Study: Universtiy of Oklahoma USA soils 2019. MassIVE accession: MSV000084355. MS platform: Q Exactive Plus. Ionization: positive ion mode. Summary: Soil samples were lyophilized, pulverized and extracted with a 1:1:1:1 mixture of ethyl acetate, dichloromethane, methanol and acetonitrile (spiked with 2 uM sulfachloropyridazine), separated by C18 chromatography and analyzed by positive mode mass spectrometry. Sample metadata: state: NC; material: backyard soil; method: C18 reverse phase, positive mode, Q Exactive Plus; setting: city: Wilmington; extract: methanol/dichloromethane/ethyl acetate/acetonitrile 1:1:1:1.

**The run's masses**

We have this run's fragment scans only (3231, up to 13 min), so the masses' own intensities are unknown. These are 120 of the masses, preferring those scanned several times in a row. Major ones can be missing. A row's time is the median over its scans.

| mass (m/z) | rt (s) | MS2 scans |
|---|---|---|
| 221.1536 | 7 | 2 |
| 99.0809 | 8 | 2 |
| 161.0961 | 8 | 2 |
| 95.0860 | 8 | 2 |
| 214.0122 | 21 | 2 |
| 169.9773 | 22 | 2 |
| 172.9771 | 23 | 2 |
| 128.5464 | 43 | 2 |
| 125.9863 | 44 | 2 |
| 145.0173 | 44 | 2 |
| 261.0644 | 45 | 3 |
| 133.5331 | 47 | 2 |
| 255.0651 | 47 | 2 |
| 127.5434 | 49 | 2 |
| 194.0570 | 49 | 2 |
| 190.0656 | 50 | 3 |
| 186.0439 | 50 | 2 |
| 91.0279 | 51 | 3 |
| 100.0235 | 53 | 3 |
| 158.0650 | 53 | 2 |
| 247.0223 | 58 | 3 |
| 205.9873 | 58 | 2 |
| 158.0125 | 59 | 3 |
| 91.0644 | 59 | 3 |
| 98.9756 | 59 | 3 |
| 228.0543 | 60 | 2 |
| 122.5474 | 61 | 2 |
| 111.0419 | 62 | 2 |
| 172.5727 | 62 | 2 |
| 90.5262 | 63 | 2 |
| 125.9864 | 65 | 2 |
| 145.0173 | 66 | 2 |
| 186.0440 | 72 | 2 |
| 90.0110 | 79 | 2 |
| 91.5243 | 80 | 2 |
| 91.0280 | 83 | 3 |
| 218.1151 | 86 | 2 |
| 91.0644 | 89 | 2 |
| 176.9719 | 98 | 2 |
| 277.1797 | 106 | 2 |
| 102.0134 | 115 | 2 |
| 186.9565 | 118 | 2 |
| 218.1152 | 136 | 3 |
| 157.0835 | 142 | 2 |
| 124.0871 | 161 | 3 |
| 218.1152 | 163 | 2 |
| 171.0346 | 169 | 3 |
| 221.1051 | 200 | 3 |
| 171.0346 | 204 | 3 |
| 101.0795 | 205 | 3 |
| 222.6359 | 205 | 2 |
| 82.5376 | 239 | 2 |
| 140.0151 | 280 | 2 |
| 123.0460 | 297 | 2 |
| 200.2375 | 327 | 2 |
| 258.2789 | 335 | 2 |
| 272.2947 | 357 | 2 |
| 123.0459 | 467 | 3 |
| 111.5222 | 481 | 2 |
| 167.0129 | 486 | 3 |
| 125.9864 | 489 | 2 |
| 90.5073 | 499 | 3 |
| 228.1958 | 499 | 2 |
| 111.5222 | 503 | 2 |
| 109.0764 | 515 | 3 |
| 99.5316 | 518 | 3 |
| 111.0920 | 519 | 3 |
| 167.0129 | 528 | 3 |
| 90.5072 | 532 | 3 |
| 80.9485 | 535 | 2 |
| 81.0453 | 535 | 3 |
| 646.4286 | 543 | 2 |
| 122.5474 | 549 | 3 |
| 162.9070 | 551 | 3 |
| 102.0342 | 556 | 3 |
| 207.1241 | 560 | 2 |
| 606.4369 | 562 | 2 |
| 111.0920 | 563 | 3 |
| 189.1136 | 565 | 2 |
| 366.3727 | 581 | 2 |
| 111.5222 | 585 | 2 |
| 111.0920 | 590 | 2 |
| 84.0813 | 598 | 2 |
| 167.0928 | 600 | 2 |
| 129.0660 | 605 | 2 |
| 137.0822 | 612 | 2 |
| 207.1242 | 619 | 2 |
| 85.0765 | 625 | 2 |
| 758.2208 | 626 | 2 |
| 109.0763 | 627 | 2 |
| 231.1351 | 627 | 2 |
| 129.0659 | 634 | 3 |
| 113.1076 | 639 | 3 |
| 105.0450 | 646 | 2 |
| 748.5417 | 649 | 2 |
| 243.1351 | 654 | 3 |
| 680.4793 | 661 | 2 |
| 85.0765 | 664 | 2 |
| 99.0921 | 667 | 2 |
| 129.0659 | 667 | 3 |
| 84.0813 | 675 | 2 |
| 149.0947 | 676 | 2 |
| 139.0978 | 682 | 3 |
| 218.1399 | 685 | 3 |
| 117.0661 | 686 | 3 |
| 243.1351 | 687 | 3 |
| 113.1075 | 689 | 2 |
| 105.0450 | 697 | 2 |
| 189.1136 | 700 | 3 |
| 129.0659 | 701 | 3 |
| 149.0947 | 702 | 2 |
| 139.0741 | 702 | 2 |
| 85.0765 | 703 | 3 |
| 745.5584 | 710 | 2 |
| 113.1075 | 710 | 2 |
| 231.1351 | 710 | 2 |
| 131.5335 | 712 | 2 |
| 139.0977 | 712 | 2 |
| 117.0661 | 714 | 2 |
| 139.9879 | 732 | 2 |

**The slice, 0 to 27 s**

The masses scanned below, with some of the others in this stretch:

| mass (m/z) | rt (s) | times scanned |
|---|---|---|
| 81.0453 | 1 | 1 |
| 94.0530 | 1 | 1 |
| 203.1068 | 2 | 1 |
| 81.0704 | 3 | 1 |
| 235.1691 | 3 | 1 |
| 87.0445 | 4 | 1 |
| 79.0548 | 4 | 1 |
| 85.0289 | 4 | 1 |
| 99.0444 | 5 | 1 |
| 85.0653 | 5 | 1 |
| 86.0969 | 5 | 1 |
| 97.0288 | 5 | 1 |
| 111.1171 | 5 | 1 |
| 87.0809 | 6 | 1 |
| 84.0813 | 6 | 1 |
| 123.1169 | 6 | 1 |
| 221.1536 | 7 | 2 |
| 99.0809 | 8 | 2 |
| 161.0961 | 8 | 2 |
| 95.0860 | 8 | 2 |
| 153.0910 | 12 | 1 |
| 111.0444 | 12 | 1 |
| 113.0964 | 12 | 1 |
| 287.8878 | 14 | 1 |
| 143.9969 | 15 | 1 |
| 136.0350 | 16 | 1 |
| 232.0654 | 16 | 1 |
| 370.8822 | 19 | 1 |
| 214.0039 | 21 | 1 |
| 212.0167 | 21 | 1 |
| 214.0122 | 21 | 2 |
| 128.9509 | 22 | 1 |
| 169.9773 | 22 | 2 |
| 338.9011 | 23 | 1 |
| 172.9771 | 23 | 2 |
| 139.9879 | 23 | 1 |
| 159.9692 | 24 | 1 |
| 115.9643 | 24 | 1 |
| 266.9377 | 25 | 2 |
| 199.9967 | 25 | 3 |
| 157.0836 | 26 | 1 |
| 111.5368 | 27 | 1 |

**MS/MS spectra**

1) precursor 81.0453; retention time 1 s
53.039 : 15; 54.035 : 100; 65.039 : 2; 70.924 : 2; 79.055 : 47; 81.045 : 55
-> C4H5N2+; most likely C4H4N2 as [M+H]+. No structure assigned. Estimated probability 0.75.
Peak assignments:
54.035 C3H4N+ (loss of HCN)
81.045 C4H5N2+ precursor
Ranked candidates for C4H4N2 [M+H]+:
Pyrazine, c1cnccn1 0.15
Pyrimidine, c1cncnc1 0.15
Pyridazine, c1ccnnc1 0.05
not listed 0.65

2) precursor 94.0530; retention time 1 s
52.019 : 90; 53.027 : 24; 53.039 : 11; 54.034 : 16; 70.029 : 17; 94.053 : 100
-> Low-mass fragments fit 54.034 C3H4N+, 53.039 C4H5+, 52.019 C3H2N+.

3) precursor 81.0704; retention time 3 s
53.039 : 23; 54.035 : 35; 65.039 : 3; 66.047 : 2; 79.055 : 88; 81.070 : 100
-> The ion is C6H9+. A better scan would help confirm this.

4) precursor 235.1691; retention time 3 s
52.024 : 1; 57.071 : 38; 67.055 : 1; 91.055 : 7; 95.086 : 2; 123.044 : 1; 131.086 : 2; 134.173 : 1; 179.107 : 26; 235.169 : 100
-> [M+H]+ of C15H22O2; a weak lead is 3,5-Ditert-butyl-4-hydroxybenzaldehyde, CC(C)(C)c1cc(C=O)cc(C(C)(C)C)c1O or something close to it. Estimated probability 0.58.
Peak assignments:
57.071 C4H9+
91.055 C7H7+
95.086 C7H11+
131.086 C10H11+
179.107 C11H15O2+ (loss of C4H8)
235.169 C15H23O2+ precursor
Ranked candidates for C15H22O2 [M+H]+:
3,5-Ditert-butyl-4-hydroxybenzaldehyde, CC(C)(C)c1cc(C=O)cc(C(C)(C)C)c1O 0.43
3,5-Di-tert-butylsalicylaldehyde, CC(C)(C)c1cc(C=O)c(O)c(C(C)(C)C)c1 0.06
not listed 0.51

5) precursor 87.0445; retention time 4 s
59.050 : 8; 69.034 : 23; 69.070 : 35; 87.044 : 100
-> The ion is C4H7O2+. A better scan would help confirm this.

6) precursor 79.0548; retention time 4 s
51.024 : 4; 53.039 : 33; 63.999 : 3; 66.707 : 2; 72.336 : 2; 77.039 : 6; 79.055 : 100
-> The ion is C6H7+. Estimated probability 1.00.
Peak assignments:
51.024 C4H3+ (loss of C2H4)
53.039 C4H5+ (loss of C2H2)
79.055 C6H7+ precursor

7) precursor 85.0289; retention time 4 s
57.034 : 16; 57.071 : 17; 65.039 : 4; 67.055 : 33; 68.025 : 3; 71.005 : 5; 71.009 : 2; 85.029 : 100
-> C4H5O2+; most likely C4H4O2 as [M+H]+. No structure assigned.

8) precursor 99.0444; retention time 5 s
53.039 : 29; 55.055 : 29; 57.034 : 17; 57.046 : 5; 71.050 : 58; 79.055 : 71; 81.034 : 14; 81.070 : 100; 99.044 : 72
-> C5H7O2+; most likely C5H6O2 as [M+H]+. No structure assigned.

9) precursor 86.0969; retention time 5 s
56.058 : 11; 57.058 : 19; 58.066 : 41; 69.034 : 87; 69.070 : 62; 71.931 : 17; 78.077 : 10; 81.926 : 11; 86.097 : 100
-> C5H12N+; most likely C5H11N as [M+H]+. No structure assigned.

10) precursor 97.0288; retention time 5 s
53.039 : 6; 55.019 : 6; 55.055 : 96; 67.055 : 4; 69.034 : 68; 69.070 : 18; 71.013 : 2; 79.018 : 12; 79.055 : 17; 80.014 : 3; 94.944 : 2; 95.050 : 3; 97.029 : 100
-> C5H5O2+; most likely C5H4O2 as [M+H]+. No structure assigned.

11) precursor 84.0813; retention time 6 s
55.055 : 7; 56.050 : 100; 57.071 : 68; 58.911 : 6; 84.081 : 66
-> C5H10N+; most likely C5H9N as [M+H]+. No structure assigned. Estimated probability 0.84.
Peak assignments:
55.055 C4H7+ (loss of CH3N)
56.050 C3H6N+ (loss of C2H4)
57.071 C4H9+ (loss of HCN)
84.081 C5H10N+ precursor
Ranked candidates for C5H9N [M+H]+:
Pentanenitrile, CCCCC#N 0.32
2-Methylbutyronitrile, CCC(C)C#N 0.21
Isovaleronitrile, CC(C)CC#N 0.06
3-methyl-1-azabicyclo[2.1.0]pentane, CC1CN2CC12 0.06
3-ethyl-2-methyl-2H-azirine, CCC1=NC1C 0.04
not listed 0.31

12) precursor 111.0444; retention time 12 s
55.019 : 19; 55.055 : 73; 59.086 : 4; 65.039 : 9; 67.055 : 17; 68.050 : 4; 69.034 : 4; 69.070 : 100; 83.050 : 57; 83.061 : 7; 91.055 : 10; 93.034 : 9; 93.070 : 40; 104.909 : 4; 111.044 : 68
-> C6H7O2+; most likely C6H6O2 as [M+H]+. No structure assigned. Estimated probability 0.84.
Peak assignments:
55.019 C3H3O+ (loss of C3H4O)
55.055 C4H7+ (loss of C2O2)
65.039 C5H5+ (loss of CH2O2)
67.055 C5H7+ (loss of CO2)
69.034 C4H5O+ (loss of C2H2O)
83.050 C5H7O+ (loss of CO)
93.034 C6H5O+ (loss of H2O)
111.044 C6H7O2+ precursor
Ranked candidates:
Hydroquinone, Oc1ccc(O)cc1 as [M+H]+ 0.29
6-hydroxyhex-4-ynoic acid, O=C(O)CCC#CCO as [M+H-H2O]+ 0.04
not listed 0.67

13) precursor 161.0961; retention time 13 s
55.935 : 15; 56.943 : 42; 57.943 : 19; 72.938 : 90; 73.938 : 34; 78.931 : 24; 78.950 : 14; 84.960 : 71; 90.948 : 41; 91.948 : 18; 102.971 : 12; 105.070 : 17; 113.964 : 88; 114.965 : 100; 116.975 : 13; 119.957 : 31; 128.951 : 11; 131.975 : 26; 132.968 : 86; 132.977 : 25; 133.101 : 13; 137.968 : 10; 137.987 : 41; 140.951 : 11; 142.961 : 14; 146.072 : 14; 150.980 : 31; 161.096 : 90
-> Reads as inorganic or metal-containing ion. Estimated probability 0.80.

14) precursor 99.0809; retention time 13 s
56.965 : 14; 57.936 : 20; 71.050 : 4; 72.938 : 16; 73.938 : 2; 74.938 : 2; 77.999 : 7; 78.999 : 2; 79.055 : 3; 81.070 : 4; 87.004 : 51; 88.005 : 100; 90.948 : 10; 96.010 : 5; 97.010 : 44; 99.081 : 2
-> The ion is C6H11O+. A better scan would help confirm this. Some main peaks are unassigned, so the spectrum may be mixed.

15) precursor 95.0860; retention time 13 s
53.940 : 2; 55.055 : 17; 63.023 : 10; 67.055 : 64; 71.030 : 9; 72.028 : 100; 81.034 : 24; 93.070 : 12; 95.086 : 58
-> Tentative composition C7H11+.

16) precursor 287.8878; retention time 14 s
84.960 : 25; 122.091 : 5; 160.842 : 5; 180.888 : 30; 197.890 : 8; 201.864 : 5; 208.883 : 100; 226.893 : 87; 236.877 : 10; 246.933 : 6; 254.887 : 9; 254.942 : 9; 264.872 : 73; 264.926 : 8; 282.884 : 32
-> Reads as inorganic or metal-containing ion. Estimated probability 0.80.

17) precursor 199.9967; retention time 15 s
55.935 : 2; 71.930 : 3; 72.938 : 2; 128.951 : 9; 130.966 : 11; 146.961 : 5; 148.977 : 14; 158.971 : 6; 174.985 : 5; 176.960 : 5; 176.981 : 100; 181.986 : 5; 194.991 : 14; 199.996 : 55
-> Reads as inorganic or metal-containing ion. Estimated probability 0.80.

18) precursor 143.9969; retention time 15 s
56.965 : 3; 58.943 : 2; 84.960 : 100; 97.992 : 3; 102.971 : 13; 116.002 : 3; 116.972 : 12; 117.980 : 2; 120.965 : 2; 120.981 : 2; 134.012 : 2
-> Reads as inorganic or metal-containing ion. Estimated probability 0.80.

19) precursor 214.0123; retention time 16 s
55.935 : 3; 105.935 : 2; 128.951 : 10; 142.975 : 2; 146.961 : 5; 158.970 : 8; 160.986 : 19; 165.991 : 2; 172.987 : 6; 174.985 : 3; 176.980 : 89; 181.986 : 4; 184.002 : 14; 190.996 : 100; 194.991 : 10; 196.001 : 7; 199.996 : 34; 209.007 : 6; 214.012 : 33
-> Reads as inorganic or metal-containing ion. Estimated probability 0.80.

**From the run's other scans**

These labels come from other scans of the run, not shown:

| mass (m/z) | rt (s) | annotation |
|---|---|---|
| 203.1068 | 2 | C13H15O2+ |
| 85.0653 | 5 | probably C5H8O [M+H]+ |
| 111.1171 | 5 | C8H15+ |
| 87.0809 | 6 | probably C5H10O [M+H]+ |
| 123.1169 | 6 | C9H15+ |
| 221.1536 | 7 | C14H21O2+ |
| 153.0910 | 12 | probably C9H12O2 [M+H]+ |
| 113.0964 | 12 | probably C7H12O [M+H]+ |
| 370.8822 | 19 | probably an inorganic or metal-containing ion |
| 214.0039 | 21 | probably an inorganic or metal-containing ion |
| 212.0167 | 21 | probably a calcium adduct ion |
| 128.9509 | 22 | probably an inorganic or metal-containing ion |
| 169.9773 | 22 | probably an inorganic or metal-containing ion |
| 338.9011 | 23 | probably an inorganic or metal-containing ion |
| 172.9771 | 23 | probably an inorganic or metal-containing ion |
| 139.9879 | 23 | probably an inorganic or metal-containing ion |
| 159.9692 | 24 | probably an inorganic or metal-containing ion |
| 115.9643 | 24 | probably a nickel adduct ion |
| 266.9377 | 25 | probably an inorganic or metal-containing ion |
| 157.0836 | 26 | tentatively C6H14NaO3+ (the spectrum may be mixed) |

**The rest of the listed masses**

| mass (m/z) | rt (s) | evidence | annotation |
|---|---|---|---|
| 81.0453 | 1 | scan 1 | probably C4H4N2 [M+H]+ |
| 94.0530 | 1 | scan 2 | unlabelled |
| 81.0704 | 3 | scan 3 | probably C6H9+ |
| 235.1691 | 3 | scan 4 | tentatively 3,5-Ditert-butyl-4-hydroxybenzaldehyde or an isomer, C15H22O2 [M+H]+, usually a lab contaminant |
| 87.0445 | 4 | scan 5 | probably C4H7O2+ |
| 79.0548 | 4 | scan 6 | C6H7+ |
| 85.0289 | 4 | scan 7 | probably C4H4O2 [M+H]+ |
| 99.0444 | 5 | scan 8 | probably C5H6O2 [M+H]+ |
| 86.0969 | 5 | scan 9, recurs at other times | probably C5H11N [M+H]+ (perhaps background, or a peak's tail) |
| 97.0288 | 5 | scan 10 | probably C5H4O2 [M+H]+ |
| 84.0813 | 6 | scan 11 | probably C5H9N [M+H]+ |
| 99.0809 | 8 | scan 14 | probably C6H11O+ (the spectrum may be mixed) |
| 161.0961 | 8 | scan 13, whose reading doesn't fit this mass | unlabelled |
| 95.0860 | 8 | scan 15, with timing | probably [M+H-H2O]+ of the molecule that gives 113.0964 (C7H12O) |
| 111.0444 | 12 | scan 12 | probably C6H6O2 [M+H]+ |
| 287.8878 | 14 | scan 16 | probably an inorganic or metal-containing ion |
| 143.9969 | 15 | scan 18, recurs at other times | probably an inorganic or metal-containing ion (perhaps background, or a peak's tail) |
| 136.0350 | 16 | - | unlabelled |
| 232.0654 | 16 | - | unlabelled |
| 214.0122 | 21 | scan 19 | probably an inorganic or metal-containing ion |
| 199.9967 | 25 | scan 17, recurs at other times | probably an inorganic or metal-containing ion (perhaps background, or a peak's tail) |
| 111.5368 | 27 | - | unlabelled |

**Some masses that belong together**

- At 12 s, 2 masses probably come from one molecule, C7H12O: 113.0964 [M+H]+ and 95.0860 [M+H-H2O]+.